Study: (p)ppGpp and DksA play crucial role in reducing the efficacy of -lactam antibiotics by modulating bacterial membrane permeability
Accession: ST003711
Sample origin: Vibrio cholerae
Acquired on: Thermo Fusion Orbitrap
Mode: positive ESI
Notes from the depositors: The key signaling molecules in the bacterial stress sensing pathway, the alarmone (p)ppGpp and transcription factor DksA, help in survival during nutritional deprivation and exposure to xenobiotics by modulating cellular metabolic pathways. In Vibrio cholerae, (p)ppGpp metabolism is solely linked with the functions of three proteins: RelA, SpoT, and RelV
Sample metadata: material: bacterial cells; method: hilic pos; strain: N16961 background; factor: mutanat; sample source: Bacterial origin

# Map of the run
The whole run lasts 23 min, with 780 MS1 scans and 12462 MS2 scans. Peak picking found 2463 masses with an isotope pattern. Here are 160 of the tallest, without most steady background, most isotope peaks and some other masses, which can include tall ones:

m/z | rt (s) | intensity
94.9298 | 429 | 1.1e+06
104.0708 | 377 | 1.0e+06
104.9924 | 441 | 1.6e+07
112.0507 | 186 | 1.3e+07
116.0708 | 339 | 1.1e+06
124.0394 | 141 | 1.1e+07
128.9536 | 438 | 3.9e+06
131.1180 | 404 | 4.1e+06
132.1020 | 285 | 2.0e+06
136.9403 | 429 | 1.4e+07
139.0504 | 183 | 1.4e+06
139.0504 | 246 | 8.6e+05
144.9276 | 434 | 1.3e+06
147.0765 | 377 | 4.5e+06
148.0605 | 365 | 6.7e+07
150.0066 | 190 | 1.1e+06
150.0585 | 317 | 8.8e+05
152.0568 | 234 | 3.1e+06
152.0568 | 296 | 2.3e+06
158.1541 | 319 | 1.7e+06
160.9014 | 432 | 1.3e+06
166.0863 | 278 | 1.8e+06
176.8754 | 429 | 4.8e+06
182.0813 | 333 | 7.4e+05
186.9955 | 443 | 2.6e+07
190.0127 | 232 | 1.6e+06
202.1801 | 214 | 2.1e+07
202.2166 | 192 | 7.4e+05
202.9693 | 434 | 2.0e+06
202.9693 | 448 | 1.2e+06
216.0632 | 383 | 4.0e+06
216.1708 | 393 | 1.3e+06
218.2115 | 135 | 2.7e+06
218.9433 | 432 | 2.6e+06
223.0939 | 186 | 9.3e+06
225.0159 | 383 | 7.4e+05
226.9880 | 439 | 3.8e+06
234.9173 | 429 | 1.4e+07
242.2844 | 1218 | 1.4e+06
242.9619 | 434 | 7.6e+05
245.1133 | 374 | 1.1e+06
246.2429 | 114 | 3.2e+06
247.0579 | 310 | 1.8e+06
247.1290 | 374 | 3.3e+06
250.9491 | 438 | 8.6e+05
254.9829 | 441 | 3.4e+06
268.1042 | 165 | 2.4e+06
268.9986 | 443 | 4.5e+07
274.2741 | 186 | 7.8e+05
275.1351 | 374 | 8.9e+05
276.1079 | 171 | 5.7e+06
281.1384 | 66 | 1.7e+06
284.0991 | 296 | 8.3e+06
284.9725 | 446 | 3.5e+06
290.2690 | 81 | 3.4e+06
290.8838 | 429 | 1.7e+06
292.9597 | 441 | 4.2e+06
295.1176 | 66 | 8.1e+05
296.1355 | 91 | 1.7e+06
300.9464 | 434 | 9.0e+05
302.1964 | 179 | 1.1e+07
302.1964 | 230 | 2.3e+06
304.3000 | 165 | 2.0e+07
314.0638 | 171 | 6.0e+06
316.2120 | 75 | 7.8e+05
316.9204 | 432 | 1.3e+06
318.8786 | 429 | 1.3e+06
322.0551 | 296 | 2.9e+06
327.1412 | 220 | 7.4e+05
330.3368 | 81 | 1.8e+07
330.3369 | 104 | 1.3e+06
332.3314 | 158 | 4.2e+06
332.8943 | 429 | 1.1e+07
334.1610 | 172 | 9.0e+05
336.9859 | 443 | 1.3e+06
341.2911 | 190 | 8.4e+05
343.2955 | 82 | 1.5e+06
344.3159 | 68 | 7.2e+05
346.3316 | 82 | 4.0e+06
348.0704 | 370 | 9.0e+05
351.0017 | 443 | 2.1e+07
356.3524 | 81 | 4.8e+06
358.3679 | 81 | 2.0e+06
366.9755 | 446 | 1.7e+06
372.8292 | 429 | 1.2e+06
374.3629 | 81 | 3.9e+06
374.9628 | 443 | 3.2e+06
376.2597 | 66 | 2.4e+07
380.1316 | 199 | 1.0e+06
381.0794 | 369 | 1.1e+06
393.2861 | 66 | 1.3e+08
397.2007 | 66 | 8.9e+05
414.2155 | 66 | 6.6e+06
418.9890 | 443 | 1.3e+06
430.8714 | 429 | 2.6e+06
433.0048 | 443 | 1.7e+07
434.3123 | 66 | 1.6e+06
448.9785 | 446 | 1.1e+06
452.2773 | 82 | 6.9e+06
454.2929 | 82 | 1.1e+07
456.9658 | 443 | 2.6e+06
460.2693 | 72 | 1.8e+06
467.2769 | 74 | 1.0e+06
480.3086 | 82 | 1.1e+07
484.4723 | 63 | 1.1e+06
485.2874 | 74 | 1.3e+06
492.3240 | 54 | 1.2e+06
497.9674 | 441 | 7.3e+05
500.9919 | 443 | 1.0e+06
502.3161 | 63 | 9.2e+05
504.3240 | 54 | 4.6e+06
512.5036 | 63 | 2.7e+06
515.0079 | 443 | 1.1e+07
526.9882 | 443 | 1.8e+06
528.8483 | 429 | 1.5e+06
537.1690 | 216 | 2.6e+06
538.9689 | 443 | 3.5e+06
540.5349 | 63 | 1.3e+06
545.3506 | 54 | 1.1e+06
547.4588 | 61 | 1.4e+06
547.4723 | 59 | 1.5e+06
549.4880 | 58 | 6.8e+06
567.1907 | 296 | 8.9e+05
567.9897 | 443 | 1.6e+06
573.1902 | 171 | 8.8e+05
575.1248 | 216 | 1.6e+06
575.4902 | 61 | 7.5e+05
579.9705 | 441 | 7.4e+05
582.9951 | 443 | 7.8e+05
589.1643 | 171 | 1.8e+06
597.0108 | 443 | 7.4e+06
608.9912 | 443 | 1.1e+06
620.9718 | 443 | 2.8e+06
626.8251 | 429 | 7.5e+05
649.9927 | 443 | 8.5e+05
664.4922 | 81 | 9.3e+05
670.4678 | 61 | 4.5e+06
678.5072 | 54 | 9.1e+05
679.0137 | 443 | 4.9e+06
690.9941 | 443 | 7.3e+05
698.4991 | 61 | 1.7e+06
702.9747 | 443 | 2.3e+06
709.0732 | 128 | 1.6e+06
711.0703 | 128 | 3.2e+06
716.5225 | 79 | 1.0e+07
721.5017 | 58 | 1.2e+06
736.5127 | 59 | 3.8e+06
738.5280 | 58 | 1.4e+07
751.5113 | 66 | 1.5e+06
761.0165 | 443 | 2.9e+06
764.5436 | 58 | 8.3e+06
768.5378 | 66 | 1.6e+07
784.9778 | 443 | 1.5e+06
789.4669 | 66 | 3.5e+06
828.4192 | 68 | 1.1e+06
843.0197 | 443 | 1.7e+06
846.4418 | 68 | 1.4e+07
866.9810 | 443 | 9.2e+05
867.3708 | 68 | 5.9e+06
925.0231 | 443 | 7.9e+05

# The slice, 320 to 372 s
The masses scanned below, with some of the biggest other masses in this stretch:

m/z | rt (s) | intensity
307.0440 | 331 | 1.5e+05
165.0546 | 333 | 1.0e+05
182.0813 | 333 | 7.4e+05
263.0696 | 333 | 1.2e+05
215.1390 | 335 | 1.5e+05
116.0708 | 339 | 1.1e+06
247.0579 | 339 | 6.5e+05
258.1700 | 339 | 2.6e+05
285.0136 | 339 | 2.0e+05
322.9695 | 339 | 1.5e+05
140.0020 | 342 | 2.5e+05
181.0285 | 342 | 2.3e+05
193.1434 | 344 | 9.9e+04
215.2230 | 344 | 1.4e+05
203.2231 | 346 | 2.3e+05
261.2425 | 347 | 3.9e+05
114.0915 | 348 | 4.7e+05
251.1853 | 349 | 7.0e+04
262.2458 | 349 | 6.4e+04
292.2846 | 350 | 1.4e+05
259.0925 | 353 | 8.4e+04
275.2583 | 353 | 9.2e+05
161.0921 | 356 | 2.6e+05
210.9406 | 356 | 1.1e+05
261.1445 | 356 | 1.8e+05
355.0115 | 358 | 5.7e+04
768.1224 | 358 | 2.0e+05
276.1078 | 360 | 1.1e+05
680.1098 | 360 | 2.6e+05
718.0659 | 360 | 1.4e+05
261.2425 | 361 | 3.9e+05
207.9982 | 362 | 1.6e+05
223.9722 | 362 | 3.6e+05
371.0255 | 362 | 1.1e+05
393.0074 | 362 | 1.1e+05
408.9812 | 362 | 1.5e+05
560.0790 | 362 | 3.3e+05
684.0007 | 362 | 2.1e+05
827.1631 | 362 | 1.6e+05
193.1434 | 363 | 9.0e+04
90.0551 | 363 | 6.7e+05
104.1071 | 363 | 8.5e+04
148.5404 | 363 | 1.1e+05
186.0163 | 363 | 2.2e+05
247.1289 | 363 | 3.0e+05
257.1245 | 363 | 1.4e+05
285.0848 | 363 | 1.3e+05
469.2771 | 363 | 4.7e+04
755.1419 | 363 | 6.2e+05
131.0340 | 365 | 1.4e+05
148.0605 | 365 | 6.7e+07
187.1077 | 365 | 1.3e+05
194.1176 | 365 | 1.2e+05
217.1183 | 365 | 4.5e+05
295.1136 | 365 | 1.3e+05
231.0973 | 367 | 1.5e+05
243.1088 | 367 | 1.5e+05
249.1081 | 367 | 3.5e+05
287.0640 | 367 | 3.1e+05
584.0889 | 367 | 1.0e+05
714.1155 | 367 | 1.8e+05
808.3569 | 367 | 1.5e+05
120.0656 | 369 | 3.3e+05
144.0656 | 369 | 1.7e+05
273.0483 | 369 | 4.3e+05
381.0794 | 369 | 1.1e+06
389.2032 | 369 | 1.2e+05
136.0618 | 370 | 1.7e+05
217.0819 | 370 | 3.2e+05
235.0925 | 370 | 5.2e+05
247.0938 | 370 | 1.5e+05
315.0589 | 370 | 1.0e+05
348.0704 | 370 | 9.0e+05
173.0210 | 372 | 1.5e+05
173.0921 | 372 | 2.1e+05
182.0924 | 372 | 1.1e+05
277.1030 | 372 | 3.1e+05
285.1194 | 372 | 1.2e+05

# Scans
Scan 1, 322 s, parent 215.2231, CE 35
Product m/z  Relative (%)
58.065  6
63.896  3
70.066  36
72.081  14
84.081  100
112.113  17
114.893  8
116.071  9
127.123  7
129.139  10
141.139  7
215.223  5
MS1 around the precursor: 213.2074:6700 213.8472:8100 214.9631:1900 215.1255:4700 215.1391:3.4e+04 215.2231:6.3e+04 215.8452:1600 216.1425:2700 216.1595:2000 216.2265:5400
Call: Level 3: related to the [M+H]+ ion of N1-acetylspermine, CC(=O)NCCCNCCCCNCCCN, with -CH2O (-30.0106 Da). (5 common, 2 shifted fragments) That gives C11H26N4 ([M+H]+). The link is tentative.
Fragment ions:
  58.065 C3H8N+
  70.066 C4H8N+
  72.081 C4H10N+
  84.081 C5H10N+
  112.113 C7H14N+
  129.139 C7H17N2+ loss of C4H10N2
  141.139 C8H17N2+ loss of C3H10N2
  215.223 C11H27N4+ precursor

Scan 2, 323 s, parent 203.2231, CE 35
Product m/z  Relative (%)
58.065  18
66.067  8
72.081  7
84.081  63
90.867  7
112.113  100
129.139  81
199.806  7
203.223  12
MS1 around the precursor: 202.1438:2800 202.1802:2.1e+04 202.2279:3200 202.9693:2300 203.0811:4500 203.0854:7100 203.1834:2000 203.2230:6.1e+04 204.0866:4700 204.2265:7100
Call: Level 2: Spermine | C10H26N4 | [M+H]+ | NCCCNCCCCNCCCN. Compound class: Organonitrogen compounds.
Fragment ions:
  58.065 C3H8N+
  72.081 C4H10N+
  84.081 C5H10N+
  129.139 C7H17N2+ from *CCCCNCCCN
  203.223 C10H27N4+ precursor

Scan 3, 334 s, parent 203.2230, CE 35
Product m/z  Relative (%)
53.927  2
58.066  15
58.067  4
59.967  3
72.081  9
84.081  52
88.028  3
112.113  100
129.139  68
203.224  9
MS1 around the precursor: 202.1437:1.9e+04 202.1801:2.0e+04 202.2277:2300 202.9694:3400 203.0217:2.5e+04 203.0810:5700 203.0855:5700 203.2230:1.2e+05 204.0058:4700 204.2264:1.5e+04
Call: Level 2: Spermine | C10H26N4 | [M+H]+ | NCCCNCCCCNCCCN. (Organonitrogen compounds).
Fragment ions:
  58.066 C3H8N+
  72.081 C4H10N+
  84.081 C5H10N+
  129.139 C7H17N2+ from *CCCCNCCCN
  203.224 C10H27N4+ precursor

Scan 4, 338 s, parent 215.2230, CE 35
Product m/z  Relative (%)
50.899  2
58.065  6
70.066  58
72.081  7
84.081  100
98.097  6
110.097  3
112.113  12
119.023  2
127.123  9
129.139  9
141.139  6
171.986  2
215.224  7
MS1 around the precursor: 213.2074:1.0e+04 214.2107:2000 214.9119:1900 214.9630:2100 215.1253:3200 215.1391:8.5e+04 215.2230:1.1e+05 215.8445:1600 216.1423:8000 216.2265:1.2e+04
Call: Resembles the [M+H]+ spectrum of N1-acetylspermine (CC(=O)NCCCNCCCCNCCCN, m/z 245.2336); the precursor differs by -CH2O. 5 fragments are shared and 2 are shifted. That gives C11H26N4 ([M+H]+). The formula is firmer than the structure.
Fragment ions:
  58.065 C3H8N+
  70.066 C4H8N+
  72.081 C4H10N+
  84.081 C5H10N+
  98.097 C6H12N+
  112.113 C7H14N+
  129.139 C7H17N2+ loss of C4H10N2
  141.139 C8H17N2+ loss of C3H10N2
  215.224 C11H27N4+ precursor

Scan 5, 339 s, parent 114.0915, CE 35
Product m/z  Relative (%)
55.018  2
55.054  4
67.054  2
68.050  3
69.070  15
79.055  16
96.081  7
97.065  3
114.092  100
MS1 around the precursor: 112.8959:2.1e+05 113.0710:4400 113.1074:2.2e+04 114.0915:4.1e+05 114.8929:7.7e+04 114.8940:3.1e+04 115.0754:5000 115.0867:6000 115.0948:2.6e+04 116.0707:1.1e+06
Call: The ion is C6H12NO+. Estimated probability 1.00.
Fragment ions:
  55.018 C3H3O+ loss of C3H9N
  55.054 C4H7+ loss of C2H5NO
  67.054 C5H7+ loss of CH5NO
  68.050 C4H6N+ loss of C2H6O
  69.070 C5H9+ loss of CH3NO
  79.055 C6H7+ loss of H2O + NH3
  96.081 C6H10N+ loss of H2O
  97.065 C6H9O+ loss of NH3
  114.092 C6H12NO+ precursor

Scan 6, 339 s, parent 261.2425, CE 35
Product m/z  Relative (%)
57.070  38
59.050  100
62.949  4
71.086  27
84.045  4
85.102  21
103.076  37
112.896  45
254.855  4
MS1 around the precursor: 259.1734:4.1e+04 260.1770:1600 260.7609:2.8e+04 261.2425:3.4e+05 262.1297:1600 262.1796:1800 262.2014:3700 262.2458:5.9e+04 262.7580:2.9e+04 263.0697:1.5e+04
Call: C15H33O3+; most likely C15H32O3 as [M+H]+. No structure assigned. Estimated probability 0.97. Likely class: Organooxygen compounds.
Structure candidates for C15H32O3 [M+H]+, most likely first:
  1-[2-(2-methoxyethoxy)ethoxy]decane, CCCCCCCCCCOCCOCCOC 0.45
  something else 0.55
Fragment ions:
  57.070 C4H9+
  59.050 C3H7O+
  71.086 C5H11+
  85.102 C6H13+
  103.076 C5H11O2+

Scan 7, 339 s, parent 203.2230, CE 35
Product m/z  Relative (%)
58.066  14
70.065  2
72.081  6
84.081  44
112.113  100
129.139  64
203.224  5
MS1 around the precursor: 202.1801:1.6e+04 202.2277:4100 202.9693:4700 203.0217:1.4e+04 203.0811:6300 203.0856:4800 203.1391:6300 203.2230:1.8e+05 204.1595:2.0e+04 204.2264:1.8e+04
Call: [M+H]+, C10H26N4, NCCCNCCCCNCCCN, Spermine [level 2]. Compound class: Organic nitrogen compounds / Organonitrogen compounds.
Fragment ions:
  58.066 C3H8N+
  70.065 C4H8N+
  72.081 C4H10N+
  84.081 C5H10N+
  129.139 C7H17N2+ from *CCCCNCCCN
  203.224 C10H27N4+ precursor

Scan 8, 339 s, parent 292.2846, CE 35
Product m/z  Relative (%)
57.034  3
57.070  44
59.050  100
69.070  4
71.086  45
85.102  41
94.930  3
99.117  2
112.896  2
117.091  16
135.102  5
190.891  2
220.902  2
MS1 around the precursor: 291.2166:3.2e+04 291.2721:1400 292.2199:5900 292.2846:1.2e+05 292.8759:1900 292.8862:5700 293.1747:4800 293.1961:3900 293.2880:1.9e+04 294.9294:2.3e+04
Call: C16H38NO3+; most likely C16H34O3 as [M+NH4]+. No structure assigned. Estimated probability 0.95.
Fragment ions:
  57.070 C4H9+
  59.050 C3H7O+
  71.086 C5H11+
  85.102 C6H13+
  117.091 C6H13O2+
  135.102 C6H15O3+

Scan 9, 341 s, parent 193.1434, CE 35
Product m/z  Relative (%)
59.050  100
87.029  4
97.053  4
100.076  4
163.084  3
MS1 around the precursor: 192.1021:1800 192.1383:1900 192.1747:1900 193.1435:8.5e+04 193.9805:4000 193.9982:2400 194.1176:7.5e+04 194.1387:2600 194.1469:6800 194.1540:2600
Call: The ion is C9H21O4+. Estimated probability 0.97.
Fragment ions:
  59.050 C3H7O+

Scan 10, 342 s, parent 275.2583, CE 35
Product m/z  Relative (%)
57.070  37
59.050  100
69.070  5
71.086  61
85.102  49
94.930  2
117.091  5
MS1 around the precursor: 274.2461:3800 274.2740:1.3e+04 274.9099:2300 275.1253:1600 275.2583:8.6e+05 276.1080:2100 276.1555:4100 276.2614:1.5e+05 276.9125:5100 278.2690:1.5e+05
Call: C16H35O3+; most likely C16H34O3 as [M+H]+. No structure assigned. Estimated probability 0.99.
Structure candidates for C16H34O3 [M+H]+, most likely first:
  1-(1-decoxypropan-2-yloxy)propan-2-ol, CCCCCCCCCCOCC(C)OCC(C)O 0.11
  CC(C)CCCC(C)CCOCC(C)OCC(C)O (in silico) 0.08
  something else 0.81
Fragment ions:
  57.070 C4H9+
  59.050 C3H7O+
  69.070 C5H9+
  71.086 C5H11+
  85.102 C6H13+
  117.091 C6H13O2+

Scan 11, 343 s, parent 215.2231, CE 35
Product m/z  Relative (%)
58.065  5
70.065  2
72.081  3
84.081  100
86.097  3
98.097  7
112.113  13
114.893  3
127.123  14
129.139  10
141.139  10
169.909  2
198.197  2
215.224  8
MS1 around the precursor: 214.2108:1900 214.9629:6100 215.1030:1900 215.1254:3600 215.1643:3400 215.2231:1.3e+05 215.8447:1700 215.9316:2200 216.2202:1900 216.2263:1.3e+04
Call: C11H27N4+; most likely C11H26N4 as [M+H]+. No structure assigned. Estimated probability 0.98. Likely class: Organonitrogen compounds.
Structure candidates for C11H26N4 [M+H]+, most likely first:
  C=NCCCNCCCCNCCCN 0.23
  1,4,8,12-tetrazacyclopentadecane, C1CNCCCNCCNCCCNC1 0.06
  1,4,7,11-tetrazacyclopentadecane, C1CCNCCNCCNCCCNC1 0.04
  something else 0.67
Fragment ions:
  58.065 C3H8N+
  84.081 C5H10N+
  98.097 C6H12N+
  112.113 C7H14N+
  127.123 C7H15N2+ loss of C4H12N2
  129.139 C7H17N2+ loss of C4H10N2
  141.139 C8H17N2+ loss of C3H10N2
  215.224 C11H27N4+ precursor

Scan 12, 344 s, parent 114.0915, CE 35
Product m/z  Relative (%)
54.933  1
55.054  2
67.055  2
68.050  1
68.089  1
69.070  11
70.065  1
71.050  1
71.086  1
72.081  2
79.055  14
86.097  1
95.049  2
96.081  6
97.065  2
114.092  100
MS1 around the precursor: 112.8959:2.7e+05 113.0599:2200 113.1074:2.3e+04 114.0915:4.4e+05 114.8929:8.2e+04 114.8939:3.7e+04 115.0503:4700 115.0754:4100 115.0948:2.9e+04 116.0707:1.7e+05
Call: The ion is C6H12NO+. Estimated probability 1.00.
Fragment ions:
  55.054 C4H7+ loss of C2H5NO
  67.055 C5H7+ loss of CH5NO
  68.050 C4H6N+ loss of C2H6O
  69.070 C5H9+ loss of CH3NO
  70.065 C4H8N+ loss of C2H4O
  71.050 C4H7O+ loss of C2H5N
  71.086 C5H11+ loss of HNCO
  72.081 C4H10N+ loss of C2H2O
  79.055 C6H7+ loss of H2O + NH3
  86.097 C5H12N+ loss of CO
  96.081 C6H10N+ loss of H2O
  97.065 C6H9O+ loss of NH3
  114.092 C6H12NO+ precursor

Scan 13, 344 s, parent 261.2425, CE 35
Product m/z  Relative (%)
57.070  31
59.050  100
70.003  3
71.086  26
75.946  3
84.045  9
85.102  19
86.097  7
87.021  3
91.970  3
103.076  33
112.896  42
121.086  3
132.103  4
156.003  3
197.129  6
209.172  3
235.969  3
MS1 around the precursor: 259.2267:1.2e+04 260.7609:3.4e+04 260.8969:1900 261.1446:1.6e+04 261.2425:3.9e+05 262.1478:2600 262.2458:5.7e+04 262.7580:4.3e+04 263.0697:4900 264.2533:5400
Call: C15H33O3+; most likely C15H32O3 as [M+H]+. No structure assigned. Estimated probability 0.95. Likely class: Organooxygen compounds.
Structure candidates for C15H32O3 [M+H]+, most likely first:
  1-[2-(2-methoxyethoxy)ethoxy]decane, CCCCCCCCCCOCCOCCOC 0.45
  something else 0.55
Fragment ions:
  57.070 C4H9+
  59.050 C3H7O+
  71.086 C5H11+
  85.102 C6H13+
  103.076 C5H11O2+

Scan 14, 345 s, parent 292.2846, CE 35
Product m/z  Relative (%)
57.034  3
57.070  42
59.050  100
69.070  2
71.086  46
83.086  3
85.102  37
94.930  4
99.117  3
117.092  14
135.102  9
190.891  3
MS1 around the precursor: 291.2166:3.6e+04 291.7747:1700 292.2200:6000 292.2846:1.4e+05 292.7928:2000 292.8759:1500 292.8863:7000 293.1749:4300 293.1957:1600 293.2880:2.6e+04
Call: C16H38NO3+; most likely C16H34O3 as [M+NH4]+. No structure assigned. Estimated probability 0.95.
Fragment ions:
  57.070 C4H9+
  59.050 C3H7O+
  71.086 C5H11+
  85.102 C6H13+
  117.092 C6H13O2+
  135.102 C6H15O3+

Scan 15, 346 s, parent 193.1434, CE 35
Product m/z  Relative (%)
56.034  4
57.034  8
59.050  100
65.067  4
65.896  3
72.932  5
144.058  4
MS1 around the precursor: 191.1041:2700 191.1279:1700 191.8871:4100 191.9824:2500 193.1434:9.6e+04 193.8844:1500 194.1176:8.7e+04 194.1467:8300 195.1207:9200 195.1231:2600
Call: The ion is C9H21O4+. Estimated probability 0.93.
Structure candidates for C9H20O4 [M+H]+, most likely first:
  2-[2-(2-hydroxypropoxy)propoxy]propan-1-ol, CC(O)COC(C)COC(C)CO 0.20
  CC(CO)OCCCOCCCO (in silico) 0.04
  CCOCCC(OCC)OCCO (in silico) 0.03
  something else 0.73
Fragment ions:
  57.034 C3H5O+
  59.050 C3H7O+

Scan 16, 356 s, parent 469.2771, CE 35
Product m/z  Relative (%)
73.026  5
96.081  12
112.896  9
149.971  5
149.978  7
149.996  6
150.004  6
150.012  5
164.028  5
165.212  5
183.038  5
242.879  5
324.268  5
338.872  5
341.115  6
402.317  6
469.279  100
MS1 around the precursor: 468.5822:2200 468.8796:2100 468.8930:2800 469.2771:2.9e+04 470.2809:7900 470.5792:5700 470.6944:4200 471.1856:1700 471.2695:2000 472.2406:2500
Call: Ion formula probably C21H37N6O6+. This scan alone may not settle the call.

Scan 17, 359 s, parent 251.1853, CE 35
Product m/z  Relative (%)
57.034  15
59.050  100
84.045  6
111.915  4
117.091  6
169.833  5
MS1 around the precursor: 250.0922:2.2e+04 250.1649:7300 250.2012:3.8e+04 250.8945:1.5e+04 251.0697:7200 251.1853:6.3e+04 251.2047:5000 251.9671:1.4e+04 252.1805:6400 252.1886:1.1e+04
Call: [M+H]+ of C12H26O5; a weak lead is Tetrapropylene glycol, CC(O)COC(C)COC(C)COC(C)CO or something close to it. Estimated probability 0.51. Likely class: Organooxygen compounds.
Structure candidates for C12H26O5 [M+H]+, most likely first:
  Tetrapropylene glycol, CC(O)COC(C)COC(C)COC(C)CO 0.38
  CC(O)COCC(C)OC(C)COCC(C)O 0.07
  1-[2-[2-(2-hydroxypropoxy)propoxy]propoxy]propan-2-ol, CC(O)COCC(C)OCC(C)OCC(C)O 0.06
  3-[3-[3-(3-hydroxypropoxy)propoxy]propoxy]propan-1-ol, OCCCOCCCOCCCOCCCO 0.04
  something else 0.45
Fragment ions:
  57.034 C3H5O+
  59.050 C3H7O+
  117.091 C6H13O2+

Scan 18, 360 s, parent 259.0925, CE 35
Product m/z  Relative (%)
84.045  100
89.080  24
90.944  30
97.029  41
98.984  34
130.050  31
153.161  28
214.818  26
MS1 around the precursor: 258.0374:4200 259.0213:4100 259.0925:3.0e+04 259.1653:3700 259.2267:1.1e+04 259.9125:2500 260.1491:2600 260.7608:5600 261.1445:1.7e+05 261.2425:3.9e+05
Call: The ion is C10H15N2O6+. Estimated probability 0.99. Likely class: Carboxylic acids and derivatives.
Fragment ions:
  84.045 C4H6NO+
  97.029 C5H5O2+
  130.050 C5H8NO3+

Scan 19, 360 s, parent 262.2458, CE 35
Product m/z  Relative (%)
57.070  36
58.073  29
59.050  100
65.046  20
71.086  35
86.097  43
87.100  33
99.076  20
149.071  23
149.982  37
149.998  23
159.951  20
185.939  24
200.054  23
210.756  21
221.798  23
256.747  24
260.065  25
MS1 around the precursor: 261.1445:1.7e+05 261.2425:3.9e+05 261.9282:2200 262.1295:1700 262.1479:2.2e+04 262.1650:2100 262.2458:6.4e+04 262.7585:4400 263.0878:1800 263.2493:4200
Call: No confident formula. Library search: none.

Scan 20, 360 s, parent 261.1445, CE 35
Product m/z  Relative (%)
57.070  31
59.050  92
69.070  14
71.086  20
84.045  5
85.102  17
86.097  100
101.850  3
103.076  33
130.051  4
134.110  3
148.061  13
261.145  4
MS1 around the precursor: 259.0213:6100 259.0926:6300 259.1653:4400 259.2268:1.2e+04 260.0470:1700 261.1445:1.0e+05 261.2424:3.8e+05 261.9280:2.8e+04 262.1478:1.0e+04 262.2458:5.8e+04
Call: C11H21N2O5+; most likely C11H20N2O5 as [M+H]+. No structure assigned. Estimated probability 0.89. Likely class: Carboxylic acids and derivatives. The spectrum may be mixed.
Structure candidates for C11H20N2O5 [M+H]+, most likely first:
  Isoleucylglutamate, CCC(C)C(N)C(=O)NC(CCC(=O)O)C(=O)O 0.15
  Leu-Glu, CC(C)CC(N)C(=O)NC(CCC(=O)O)C(=O)O 0.14
  something else 0.71
Fragment ions:
  57.070 C4H9+
  59.050 C3H7O+
  69.070 C5H9+
  71.086 C5H11+
  84.045 C4H6NO+
  85.102 C6H13+
  86.097 C5H12N+
  103.076 C5H11O2+
  130.051 C5H8NO3+
  148.061 C5H10NO4+
  261.145 C11H21N2O5+ precursor

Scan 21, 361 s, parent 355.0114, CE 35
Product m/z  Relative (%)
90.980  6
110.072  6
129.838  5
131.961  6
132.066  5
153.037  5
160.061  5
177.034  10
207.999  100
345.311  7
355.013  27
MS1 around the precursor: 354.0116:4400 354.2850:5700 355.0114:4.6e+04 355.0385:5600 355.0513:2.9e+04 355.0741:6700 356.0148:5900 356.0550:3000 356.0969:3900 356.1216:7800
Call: Tentative formulas, best first: C10H12KN4O6S+, score 0.10. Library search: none. The spectrum may be mixed.

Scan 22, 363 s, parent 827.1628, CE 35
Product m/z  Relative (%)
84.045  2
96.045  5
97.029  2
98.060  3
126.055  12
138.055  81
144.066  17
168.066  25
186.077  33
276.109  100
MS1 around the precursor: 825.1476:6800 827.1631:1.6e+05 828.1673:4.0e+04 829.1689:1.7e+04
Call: No confident formula. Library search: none.

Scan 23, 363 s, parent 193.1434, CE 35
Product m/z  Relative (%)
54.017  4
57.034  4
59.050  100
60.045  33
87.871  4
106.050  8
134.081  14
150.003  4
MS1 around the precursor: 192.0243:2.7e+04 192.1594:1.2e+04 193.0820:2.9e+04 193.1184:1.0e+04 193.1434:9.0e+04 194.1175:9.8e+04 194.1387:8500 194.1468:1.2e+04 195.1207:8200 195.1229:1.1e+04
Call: The ion is C9H21O4+. This scan alone may not settle the call. Estimated probability 0.95.
Structure candidates for C9H20O4 [M+H]+, most likely first:
  2-[2-(2-hydroxypropoxy)propoxy]propan-1-ol, CC(O)COC(C)COC(C)CO 0.25
  CC(CO)OCCCOCCCO (in silico) 0.03
  something else 0.72
Fragment ions:
  57.034 C3H5O+
  59.050 C3H7O+

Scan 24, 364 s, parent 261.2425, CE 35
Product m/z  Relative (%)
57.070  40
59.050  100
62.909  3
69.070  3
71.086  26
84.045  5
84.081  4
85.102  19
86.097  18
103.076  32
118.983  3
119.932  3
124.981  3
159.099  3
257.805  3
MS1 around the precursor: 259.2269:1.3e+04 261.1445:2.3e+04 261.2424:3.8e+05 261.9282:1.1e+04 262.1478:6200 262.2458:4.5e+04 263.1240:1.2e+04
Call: No confident formula. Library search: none.

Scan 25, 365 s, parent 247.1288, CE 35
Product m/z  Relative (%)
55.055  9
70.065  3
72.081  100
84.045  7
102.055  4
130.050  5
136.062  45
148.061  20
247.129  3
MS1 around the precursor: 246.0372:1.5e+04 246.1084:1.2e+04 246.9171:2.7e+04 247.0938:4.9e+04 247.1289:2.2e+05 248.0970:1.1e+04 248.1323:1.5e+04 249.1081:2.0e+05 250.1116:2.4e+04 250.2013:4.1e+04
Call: Likely Val-Glu, CC(C)C(N)C(=O)NC(CCC(=O)O)C(=O)O or a close isomer (C10H18N2O5, [M+H]+). Estimated probability 0.80. Likely class: Carboxylic acids and derivatives.
Fragment ions:
  55.055 C4H7+
  72.081 C4H10N+
  84.045 C4H6NO+
  130.050 C5H8NO3+
  148.061 C5H10NO4+ loss of C5H9NO
  247.129 C10H19N2O5+ precursor

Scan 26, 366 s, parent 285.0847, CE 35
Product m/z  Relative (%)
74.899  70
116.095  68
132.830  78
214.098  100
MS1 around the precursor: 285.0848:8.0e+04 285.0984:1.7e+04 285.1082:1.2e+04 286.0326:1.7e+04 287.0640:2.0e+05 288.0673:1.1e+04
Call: Appears at about the same time as scan 25, and together they fit one molecule, C10H18N2O5, as [M+H]+ there and [M+K]+ here. That would make the ion C10H18KN2O5+.

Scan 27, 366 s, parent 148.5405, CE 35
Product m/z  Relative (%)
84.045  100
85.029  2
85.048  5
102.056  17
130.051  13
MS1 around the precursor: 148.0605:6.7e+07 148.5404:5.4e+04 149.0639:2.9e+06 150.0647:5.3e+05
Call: No confident formula. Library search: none. The spectrum may be mixed.

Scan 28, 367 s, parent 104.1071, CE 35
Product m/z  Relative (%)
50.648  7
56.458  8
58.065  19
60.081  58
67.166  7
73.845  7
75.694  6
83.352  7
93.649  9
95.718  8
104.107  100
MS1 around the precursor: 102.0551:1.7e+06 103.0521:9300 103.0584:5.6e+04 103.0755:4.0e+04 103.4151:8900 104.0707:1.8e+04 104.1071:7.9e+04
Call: Choline, C[N+](C)(C)CCO; C5H14NO, [M]+. No standard was run. Estimated probability 0.93. Likely class: Organonitrogen compounds.
Structure candidates for C5H14NO [M]+, most likely first:
  Choline, C[N+](C)(C)CCO 0.93
  something else 0.07
Fragment ions:
  58.065 C3H8N+ dimethyliminium
  60.081 C3H10N+ protonated trimethylamine
  104.107 C5H14NO+ precursor

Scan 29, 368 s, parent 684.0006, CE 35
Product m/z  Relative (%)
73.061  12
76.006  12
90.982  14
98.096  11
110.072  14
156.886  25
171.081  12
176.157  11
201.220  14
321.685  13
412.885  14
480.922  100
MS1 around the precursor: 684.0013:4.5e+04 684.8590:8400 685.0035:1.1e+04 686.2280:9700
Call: Losses from the precursor: C8H13NO5 to 480.922. No confident formula. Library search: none.

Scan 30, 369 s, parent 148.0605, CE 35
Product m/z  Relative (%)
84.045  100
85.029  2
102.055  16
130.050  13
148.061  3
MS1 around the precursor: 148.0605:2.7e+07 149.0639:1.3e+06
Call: C5H9NO4, seen as [M+H]+. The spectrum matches glutamic acid, OC(=O)CCC(N)C(=O)O (MSI level 2). Belongs to Carboxylic acids and derivatives.
Fragment ions:
  84.045 C4H6NO+ loss of CH2O2 + H2O
  85.029 C4H5O2+ loss of CH5NO2
  102.055 C4H8NO2+ loss of CH2O2
  130.050 C5H8NO3+ loss of H2O
  148.061 C5H10NO4+ precursor

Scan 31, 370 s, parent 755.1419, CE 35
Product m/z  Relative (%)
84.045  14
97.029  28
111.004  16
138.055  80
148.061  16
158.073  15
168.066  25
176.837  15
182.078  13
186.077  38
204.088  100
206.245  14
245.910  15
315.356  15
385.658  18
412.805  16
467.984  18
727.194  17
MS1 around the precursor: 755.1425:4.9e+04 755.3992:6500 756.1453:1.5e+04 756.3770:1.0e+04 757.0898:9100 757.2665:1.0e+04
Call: No confident formula. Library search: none.

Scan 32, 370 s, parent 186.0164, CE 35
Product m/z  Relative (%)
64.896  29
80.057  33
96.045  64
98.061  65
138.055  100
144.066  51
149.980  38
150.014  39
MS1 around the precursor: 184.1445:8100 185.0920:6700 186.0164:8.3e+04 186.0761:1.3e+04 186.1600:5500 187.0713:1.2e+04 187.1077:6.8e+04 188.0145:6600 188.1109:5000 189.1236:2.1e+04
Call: Comes out with scan 30, and the two masses fit one molecule, C5H9NO4, as [M+H]+ there and [M+K]+ here. The ion is then C5H9KNO4+.

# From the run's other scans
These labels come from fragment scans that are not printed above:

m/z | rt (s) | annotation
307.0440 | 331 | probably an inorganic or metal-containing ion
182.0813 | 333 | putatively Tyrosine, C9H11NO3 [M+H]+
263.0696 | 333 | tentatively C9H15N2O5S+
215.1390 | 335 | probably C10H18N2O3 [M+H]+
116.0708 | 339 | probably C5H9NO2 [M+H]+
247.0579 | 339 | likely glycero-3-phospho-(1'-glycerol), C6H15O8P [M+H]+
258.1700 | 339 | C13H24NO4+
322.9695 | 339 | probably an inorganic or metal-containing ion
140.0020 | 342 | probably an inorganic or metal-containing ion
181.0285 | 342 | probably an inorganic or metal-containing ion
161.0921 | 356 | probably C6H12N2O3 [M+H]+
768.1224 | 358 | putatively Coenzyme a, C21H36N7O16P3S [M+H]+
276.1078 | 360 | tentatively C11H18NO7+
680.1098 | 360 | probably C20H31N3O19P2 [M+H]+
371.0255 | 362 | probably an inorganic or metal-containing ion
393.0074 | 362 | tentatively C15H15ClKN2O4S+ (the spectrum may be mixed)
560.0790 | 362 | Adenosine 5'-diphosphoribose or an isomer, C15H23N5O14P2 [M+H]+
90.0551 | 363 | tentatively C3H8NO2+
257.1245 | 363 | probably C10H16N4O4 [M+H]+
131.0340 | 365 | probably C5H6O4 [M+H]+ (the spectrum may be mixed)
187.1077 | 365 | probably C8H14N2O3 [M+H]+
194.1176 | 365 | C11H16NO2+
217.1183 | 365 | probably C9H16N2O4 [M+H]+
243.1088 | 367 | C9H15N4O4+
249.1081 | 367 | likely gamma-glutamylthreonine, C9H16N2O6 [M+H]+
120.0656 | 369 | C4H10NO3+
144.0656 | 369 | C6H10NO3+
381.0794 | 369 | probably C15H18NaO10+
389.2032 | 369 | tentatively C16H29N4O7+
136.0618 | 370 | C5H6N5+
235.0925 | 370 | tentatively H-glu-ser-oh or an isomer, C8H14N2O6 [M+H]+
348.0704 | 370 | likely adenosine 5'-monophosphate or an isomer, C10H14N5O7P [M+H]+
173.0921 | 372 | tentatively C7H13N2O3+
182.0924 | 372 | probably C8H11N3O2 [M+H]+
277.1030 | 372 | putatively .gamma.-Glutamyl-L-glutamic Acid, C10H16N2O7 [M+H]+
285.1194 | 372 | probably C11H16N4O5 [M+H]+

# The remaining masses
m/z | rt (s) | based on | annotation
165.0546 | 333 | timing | probably [M+H-NH3]+ of the molecule that gives 182.0813 (putatively Tyrosine)
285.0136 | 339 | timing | probably [M+K]+ of the molecule that gives 247.0579 (likely glycero-3-phospho-(1'-glycerol))
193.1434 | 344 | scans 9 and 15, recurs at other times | C9H21O4+ (perhaps background, or a peak's tail)
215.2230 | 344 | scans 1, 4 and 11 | probably C11H26N4 [M+H]+
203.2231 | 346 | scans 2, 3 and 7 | putatively Spermine, C10H26N4 [M+H]+
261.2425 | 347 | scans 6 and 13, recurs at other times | probably C15H32O3 [M+H]+ (perhaps background, or a peak's tail)
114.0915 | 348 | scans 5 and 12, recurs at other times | C6H12NO+ (perhaps background, or a peak's tail)
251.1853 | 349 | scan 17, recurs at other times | tentatively Tetrapropylene glycol or an isomer, C12H26O5 [M+H]+, usually a lab contaminant (perhaps background, or a peak's tail)
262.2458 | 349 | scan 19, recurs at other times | not assigned (perhaps background, or a peak's tail)
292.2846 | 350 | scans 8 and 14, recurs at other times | probably C16H34O3 [M+NH4]+ (perhaps background, or a peak's tail)
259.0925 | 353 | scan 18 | C10H15N2O6+
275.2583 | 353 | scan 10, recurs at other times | probably C16H34O3 [M+H]+ (perhaps background, or a peak's tail)
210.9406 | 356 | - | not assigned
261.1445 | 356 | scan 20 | probably C11H20N2O5 [M+H]+ (the spectrum may be mixed)
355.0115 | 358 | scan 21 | not assigned
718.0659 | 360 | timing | probably [M+K]+ of the molecule that gives 680.1098 (C20H31N3O19P2)
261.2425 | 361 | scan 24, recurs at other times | not assigned (perhaps background, or a peak's tail)
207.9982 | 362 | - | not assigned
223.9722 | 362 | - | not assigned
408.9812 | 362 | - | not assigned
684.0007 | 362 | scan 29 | not assigned
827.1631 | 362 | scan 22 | not assigned
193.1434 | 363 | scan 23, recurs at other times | probably C9H21O4+ (perhaps background, or a peak's tail)
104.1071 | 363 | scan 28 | Choline, C5H14NO [M]+
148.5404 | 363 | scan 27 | not assigned
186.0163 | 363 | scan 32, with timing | probably [M+K]+ of the molecule that gives 148.0605 (putatively glutamic acid)
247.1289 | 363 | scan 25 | likely Val-Glu or an isomer, C10H18N2O5 [M+H]+
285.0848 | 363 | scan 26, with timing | probably [M+K]+ of the molecule that gives 247.1289 (likely Val-Glu or an isomer)
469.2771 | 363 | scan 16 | tentatively C21H37N6O6+
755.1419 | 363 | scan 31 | not assigned
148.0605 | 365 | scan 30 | putatively glutamic acid, C5H9NO4 [M+H]+
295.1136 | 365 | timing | probably [2M+H]+ of the molecule that gives 148.0605 (putatively glutamic acid)
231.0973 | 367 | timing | probably [M+H-H2O]+ of the molecule that gives 249.1081 (likely gamma-glutamylthreonine)
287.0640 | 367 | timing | probably [M+K]+ of the molecule that gives 249.1081 (likely gamma-glutamylthreonine)
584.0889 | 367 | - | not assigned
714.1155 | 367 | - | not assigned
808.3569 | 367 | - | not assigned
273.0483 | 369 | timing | probably [M+K]+ of the molecule that gives 235.0925 (tentatively H-glu-ser-oh or an isomer)
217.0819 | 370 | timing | probably [M+H-H2O]+ of the molecule that gives 235.0925 (tentatively H-glu-ser-oh or an isomer)
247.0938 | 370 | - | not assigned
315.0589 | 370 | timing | probably [M+K]+ of the molecule that gives 277.1030 (putatively .gamma.-Glutamyl-L-glutamic Acid)
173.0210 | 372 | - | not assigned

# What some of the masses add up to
- At 333 s, 2 masses probably come from one molecule, putatively Tyrosine (C9H11NO3): 182.0813 [M+H]+ and 165.0546 [M+H-NH3]+.
- At 339 s, 2 masses probably come from one molecule, likely glycero-3-phospho-(1'-glycerol) (C6H15O8P): 247.0579 [M+H]+ and 285.0136 [M+K]+.
- At 360 s, 2 masses probably come from one molecule, C20H31N3O19P2: 680.1098 [M+H]+ and 718.0659 [M+K]+.
- At 363 s, 2 masses probably come from one molecule, likely Val-Glu or an isomer (C10H18N2O5): 247.1289 [M+H]+ and 285.0848 [M+K]+.
- At 365 s, 3 masses probably come from one molecule, putatively glutamic acid (C5H9NO4): 148.0605 [M+H]+, 186.0163 [M+K]+ and 295.1136 [2M+H]+.
- At 367 s, 3 masses probably come from one molecule, likely gamma-glutamylthreonine (C9H16N2O6): 249.1081 [M+H]+, 287.0640 [M+K]+ and 231.0973 [M+H-H2O]+.
- At 370 s, 3 masses probably come from one molecule, tentatively H-glu-ser-oh or an isomer (C8H14N2O6): 235.0925 [M+H]+, 273.0483 [M+K]+ and 217.0819 [M+H-H2O]+.
- At 372 s, 2 masses probably come from one molecule, putatively .gamma.-Glutamyl-L-glutamic Acid (C10H16N2O7): 277.1030 [M+H]+ and 315.0589 [M+K]+.